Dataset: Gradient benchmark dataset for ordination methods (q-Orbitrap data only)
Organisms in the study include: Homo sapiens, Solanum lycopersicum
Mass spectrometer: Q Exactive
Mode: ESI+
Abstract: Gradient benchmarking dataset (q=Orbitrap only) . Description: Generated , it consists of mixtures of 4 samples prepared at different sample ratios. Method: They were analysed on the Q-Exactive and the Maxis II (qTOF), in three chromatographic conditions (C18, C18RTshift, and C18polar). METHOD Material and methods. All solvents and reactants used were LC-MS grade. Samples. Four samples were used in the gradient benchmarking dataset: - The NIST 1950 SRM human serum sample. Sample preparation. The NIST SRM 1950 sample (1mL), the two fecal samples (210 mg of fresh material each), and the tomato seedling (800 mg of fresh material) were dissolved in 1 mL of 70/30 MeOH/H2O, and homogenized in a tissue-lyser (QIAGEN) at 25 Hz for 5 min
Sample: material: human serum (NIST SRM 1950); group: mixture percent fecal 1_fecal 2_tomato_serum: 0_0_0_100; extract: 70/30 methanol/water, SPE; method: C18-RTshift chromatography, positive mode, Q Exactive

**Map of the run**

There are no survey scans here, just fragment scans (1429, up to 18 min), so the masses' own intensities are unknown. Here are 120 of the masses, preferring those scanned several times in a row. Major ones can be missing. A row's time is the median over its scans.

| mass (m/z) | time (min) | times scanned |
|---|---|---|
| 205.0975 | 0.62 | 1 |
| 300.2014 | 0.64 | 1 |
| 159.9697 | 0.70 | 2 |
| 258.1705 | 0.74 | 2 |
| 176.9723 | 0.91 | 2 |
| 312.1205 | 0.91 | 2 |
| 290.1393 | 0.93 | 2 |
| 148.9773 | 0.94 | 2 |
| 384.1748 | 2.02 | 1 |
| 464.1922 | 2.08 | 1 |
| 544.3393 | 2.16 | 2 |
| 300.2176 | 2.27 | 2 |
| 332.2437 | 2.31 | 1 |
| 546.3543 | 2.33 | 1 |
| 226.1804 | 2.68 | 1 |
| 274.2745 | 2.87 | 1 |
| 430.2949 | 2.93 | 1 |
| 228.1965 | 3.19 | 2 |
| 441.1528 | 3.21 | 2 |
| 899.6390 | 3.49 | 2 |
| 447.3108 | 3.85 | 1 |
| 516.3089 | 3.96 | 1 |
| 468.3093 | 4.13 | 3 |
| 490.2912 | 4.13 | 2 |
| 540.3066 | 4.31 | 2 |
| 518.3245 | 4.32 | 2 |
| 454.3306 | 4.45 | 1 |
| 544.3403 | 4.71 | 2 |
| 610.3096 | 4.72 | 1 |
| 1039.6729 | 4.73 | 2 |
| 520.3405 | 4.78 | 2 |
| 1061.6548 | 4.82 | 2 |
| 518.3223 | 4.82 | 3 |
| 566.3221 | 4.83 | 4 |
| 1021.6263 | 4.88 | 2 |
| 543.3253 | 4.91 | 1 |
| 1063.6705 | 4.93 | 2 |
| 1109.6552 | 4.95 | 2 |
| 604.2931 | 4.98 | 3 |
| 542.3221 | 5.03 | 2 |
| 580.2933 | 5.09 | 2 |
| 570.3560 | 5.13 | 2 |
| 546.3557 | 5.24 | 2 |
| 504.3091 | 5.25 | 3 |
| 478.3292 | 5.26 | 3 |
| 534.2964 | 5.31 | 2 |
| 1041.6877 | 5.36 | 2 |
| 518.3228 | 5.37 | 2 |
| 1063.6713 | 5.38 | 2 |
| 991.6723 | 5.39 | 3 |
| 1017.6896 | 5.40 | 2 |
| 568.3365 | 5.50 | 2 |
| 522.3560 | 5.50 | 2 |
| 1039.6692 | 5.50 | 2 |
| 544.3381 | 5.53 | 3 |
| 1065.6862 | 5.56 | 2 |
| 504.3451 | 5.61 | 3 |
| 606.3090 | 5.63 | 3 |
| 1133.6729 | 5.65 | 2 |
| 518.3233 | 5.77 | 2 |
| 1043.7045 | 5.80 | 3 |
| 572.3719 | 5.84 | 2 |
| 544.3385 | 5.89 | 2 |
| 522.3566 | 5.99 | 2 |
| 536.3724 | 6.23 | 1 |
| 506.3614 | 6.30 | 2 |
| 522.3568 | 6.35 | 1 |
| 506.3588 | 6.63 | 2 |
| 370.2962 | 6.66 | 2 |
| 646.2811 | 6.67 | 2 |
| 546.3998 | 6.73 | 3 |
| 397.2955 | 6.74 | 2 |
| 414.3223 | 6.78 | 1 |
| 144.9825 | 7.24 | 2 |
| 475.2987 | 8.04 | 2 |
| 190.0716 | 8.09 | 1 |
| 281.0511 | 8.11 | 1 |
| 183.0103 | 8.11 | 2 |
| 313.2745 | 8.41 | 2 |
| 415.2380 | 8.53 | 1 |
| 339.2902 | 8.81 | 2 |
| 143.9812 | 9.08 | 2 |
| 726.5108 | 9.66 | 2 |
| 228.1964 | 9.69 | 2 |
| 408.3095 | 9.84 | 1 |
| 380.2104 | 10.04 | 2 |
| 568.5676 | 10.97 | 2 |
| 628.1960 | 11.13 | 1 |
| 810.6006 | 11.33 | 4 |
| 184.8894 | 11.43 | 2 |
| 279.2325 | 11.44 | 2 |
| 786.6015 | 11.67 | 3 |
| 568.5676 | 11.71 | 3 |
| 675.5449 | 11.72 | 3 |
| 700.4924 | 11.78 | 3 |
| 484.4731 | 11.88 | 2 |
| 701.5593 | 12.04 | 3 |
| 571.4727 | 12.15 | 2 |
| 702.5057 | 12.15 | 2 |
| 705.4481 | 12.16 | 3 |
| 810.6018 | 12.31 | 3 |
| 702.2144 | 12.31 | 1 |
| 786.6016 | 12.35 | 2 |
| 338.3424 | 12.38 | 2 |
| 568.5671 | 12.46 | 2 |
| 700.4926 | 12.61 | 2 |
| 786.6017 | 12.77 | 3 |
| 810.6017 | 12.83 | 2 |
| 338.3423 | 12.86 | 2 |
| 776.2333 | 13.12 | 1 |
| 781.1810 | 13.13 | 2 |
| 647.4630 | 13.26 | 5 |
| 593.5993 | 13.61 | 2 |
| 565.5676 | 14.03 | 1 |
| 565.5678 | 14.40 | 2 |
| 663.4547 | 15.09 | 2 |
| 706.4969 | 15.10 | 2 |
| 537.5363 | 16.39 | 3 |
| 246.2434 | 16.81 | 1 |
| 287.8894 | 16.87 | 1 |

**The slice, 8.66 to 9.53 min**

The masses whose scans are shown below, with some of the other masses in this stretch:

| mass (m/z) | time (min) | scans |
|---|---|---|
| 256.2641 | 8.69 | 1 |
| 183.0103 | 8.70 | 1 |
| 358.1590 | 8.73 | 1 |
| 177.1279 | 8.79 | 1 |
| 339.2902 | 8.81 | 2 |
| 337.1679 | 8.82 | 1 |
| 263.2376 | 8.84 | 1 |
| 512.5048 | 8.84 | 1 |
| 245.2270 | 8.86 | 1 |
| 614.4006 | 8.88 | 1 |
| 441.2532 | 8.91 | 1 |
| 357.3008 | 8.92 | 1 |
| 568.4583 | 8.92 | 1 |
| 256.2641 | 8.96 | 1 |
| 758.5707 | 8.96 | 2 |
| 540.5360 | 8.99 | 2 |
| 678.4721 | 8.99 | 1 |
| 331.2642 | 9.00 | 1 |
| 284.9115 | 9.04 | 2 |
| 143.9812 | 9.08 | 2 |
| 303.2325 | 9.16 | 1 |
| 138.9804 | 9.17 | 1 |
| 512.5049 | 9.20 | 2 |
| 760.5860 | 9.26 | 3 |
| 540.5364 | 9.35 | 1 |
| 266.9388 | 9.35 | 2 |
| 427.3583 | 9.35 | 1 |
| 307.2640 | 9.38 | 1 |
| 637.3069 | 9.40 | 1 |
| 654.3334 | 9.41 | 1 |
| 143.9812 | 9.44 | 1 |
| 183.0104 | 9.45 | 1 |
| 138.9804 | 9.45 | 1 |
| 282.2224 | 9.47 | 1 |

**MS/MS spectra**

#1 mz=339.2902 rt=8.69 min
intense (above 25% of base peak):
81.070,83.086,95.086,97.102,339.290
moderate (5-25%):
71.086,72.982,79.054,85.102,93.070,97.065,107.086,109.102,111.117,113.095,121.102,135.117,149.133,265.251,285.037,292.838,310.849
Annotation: The ion is C21H39O3+.
Annotated peaks: 71.086 C5H11+; 79.054 C6H7+; 81.070 C6H9+; 83.086 C6H11+; 85.102 C6H13+; 93.070 C7H9+; 95.086 C7H11+; 97.065 C6H9O+; 97.102 C7H13+; 107.086 C8H11+; 109.102 C8H13+; 111.117 C8H15+; 113.095 C7H13O+; 121.102 C9H13+; 135.117 C10H15+; 149.133 C11H17+; 339.290 C21H39O3+ (precursor)

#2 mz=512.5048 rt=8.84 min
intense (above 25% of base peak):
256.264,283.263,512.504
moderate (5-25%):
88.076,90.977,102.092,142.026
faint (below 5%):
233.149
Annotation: The ion is C32H66NO3+.
Annotated peaks: 88.076 C4H10NO+; 102.092 C5H12NO+; 256.264 C16H34NO+; 283.263 C18H35O2+; 512.504 C32H66NO3+ (precursor)

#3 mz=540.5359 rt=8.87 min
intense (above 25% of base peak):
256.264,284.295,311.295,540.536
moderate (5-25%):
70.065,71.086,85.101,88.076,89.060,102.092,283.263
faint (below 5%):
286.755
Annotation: The ion is C34H70NO3+.
Annotated peaks: 70.065 C4H8N+; 71.086 C5H11+; 85.101 C6H13+; 88.076 C4H10NO+; 102.092 C5H12NO+; 256.264 C16H34NO+; 283.263 C18H35O2+; 284.295 C18H38NO+; 311.295 C20H39O2+; 540.536 C34H70NO3+ (precursor)

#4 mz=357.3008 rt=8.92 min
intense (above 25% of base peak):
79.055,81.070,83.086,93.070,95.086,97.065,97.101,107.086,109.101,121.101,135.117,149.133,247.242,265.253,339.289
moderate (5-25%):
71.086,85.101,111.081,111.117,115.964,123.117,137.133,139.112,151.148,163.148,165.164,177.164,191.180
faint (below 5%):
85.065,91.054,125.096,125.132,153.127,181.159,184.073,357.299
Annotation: [M+H]+ of MG 18:1, C21H40O4.
Annotated peaks: 71.086 C5H11+; 79.055 C6H7+; 81.070 C6H9+; 83.086 C6H11+; 85.101 C6H13+; 91.054 C7H7+; 93.070 C7H9+; 95.086 C7H11+; 97.065 C6H9O+; 97.101 C7H13+; 107.086 C8H11+; 109.101 C8H13+; 111.081 C7H11O+; 111.117 C8H15+; 121.101 C9H13+; 123.117 C9H15+; 125.096 C8H13O+; 135.117 C10H15+; 137.133 C10H17+; 139.112 C9H15O+; 149.133 C11H17+; 151.148 C11H19+; 153.127 C10H17O+; 163.148 C12H19+; 165.164 C12H21+; 177.164 C13H21+; 181.159 C12H21O+; 191.180 C14H23+; 247.242 C18H31+; 265.253 C18H33O+; 339.289 C21H39O3+; 357.299 C21H41O4+ (precursor)

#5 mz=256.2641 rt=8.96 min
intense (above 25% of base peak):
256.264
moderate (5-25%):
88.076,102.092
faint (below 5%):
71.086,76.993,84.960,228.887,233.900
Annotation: Tentatively 4-Dodecylmorpholine, CCCCCCCCCCCCN1CCOCC1 or a related isomer (C16H33NO, [M+H]+).
Candidates for C16H33NO [M+H]+, with the chance of each: 4-Dodecylmorpholine, CCCCCCCCCCCCN1CCOCC1: 43%; Palmitamide, CCCCCCCCCCCCCCCC(N)=O: 11%; other: 46%
Annotated peaks: 71.086 C5H11+; 88.076 C4H10NO+; 102.092 C5H12NO+; 256.264 C16H34NO+ (precursor)

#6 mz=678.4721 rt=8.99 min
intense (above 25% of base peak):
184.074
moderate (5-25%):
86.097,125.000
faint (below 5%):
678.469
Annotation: The ion is C35H69NO9P+. Class: Glycerophospholipids.
Annotated peaks: 86.097 C5H12N+; 125.000 C2H6O4P+; 184.074 C5H15NO4P+; 678.469 C35H69NO9P+ (precursor)

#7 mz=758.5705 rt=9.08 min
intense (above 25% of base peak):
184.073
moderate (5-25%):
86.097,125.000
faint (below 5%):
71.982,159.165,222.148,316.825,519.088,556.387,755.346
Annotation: phosphatidylcholine; PC 34:2; C42H80NO8P; [M+H]+. Only the total of carbons and double bonds is known.
Annotated peaks: 86.097 C5H12N+; 125.000 C2H6O4P+; 184.073 C5H15NO4P+

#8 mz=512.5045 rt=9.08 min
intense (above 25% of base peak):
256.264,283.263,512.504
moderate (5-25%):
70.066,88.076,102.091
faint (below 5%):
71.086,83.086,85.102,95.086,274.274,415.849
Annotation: The ion is C32H66NO3+.
Annotated peaks: 70.066 C4H8N+; 71.086 C5H11+; 85.102 C6H13+; 88.076 C4H10NO+; 95.086 C7H11+; 102.091 C5H12NO+; 256.264 C16H34NO+; 283.263 C18H35O2+; 512.504 C32H66NO3+ (precursor)

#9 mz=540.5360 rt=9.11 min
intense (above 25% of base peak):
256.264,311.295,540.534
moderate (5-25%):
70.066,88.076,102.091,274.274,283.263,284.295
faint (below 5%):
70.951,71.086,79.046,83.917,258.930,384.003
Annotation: The ion is C34H70NO3+.
Annotated peaks: 70.066 C4H8N+; 71.086 C5H11+; 88.076 C4H10NO+; 102.091 C5H12NO+; 256.264 C16H34NO+; 274.274 C16H36NO2+; 283.263 C18H35O2+; 284.295 C18H38NO+; 311.295 C20H39O2+; 540.534 C34H70NO3+ (precursor)

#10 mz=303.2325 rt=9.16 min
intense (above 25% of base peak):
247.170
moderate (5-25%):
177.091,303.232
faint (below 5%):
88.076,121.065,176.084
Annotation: The ion is C20H31O2+.
Annotated peaks: 177.091 C11H13O2+; 247.170 C16H23O2+; 303.232 C20H31O2+ (precursor)

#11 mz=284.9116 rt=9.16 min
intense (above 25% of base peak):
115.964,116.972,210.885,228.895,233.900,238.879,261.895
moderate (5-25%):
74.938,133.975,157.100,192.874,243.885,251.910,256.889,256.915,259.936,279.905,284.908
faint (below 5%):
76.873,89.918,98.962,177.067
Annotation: Likely inorganic or metal-containing ion.

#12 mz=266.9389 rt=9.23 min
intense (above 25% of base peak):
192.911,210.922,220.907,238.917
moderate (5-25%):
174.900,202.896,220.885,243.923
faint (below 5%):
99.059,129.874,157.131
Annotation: Likely inorganic or metal-containing ion.

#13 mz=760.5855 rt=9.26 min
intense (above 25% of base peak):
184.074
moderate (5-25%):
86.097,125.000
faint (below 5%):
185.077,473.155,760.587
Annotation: PC 34:1, C42H82NO8P, [M+H]+; phosphatidylcholine by its class-specific fragments. Only the total of carbons and double bonds is known.
Annotated peaks: 86.097 C5H12N+; 125.000 C2H6O4P+; 184.074 C5H15NO4P+; 760.587 C42H83NO8P+ (precursor)

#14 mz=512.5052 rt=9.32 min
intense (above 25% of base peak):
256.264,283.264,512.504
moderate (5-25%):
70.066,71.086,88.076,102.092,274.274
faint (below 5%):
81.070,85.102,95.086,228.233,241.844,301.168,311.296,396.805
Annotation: The ion is C32H66NO3+.
Annotated peaks: 70.066 C4H8N+; 71.086 C5H11+; 85.102 C6H13+; 88.076 C4H10NO+; 95.086 C7H11+; 102.092 C5H12NO+; 228.233 C14H30NO+; 256.264 C16H34NO+; 274.274 C16H36NO2+; 283.264 C18H35O2+; 512.504 C32H66NO3+ (precursor)

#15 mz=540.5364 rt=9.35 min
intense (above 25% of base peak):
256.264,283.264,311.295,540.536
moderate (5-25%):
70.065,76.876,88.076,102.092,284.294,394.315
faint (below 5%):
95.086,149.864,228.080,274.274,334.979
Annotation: The ion is C34H70NO3+.
Annotated peaks: 70.065 C4H8N+; 88.076 C4H10NO+; 95.086 C7H11+; 102.092 C5H12NO+; 256.264 C16H34NO+; 274.274 C16H36NO2+; 283.264 C18H35O2+; 284.294 C18H38NO+; 311.295 C20H39O2+; 540.536 C34H70NO3+ (precursor)

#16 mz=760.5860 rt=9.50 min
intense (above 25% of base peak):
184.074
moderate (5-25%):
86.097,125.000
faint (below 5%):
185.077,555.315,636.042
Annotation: Lipid: PC 34:1 (C42H82NO8P, [M+H]+).
Annotated peaks: 86.097 C5H12N+; 125.000 C2H6O4P+; 184.074 C5H15NO4P+

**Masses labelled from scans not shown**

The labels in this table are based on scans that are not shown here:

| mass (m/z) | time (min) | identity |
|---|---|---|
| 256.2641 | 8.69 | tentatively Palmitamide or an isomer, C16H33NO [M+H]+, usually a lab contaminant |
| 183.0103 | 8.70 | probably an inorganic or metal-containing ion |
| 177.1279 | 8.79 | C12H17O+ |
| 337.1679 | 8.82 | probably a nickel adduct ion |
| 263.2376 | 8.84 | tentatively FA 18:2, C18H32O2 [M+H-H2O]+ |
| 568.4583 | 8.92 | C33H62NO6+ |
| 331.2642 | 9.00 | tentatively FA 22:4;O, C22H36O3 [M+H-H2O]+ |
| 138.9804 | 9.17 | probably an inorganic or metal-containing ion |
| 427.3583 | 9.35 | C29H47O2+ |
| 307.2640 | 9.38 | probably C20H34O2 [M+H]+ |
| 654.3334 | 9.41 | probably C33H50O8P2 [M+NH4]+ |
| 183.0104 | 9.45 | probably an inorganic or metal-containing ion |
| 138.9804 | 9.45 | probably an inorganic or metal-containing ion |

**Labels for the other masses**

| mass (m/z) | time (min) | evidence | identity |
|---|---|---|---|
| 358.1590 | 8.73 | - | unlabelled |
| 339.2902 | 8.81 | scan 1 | C21H39O3+ |
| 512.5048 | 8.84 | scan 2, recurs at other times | C32H66NO3+ (perhaps background, or a peak's tail) |
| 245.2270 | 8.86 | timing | probably [M+H-2H2O]+ of the molecule that gives 263.2376 (tentatively FA 18:2) |
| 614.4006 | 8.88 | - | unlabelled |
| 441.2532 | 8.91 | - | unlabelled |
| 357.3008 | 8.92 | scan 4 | MG 18:1, C21H40O4 [M+H]+ |
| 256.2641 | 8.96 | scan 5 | tentatively 4-Dodecylmorpholine or an isomer, C16H33NO [M+H]+, usually a lab contaminant |
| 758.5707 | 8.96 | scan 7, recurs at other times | PC 34:2, C42H80NO8P [M+H]+ (perhaps background, or a peak's tail) |
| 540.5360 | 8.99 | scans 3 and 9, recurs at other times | C34H70NO3+ (perhaps background, or a peak's tail) |
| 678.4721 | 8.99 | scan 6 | C35H69NO9P+ |
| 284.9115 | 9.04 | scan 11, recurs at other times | probably an inorganic or metal-containing ion (perhaps background, or a peak's tail) |
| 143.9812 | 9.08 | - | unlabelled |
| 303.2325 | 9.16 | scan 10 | C20H31O2+ |
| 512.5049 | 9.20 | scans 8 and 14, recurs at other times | C32H66NO3+ (perhaps background, or a peak's tail) |
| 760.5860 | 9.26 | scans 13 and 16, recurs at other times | PC 34:1, C42H82NO8P [M+H]+ (perhaps background, or a peak's tail) |
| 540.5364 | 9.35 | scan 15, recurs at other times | C34H70NO3+ (perhaps background, or a peak's tail) |
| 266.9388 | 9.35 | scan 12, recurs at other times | probably an inorganic or metal-containing ion (perhaps background, or a peak's tail) |
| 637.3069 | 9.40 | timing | probably [M+H]+ of the molecule that gives 654.3334 (C33H50O8P2) |
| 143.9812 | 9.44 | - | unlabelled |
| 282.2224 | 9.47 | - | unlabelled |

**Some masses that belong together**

- At 8.84 min, 2 masses probably come from one molecule, tentatively FA 18:2 (C18H32O2): 263.2376 [M+H-H2O]+ and 245.2270 [M+H-2H2O]+.
- At 9.41 min, 2 masses probably come from one molecule, C33H50O8P2: 654.3334 [M+NH4]+ and 637.3069 [M+H]+.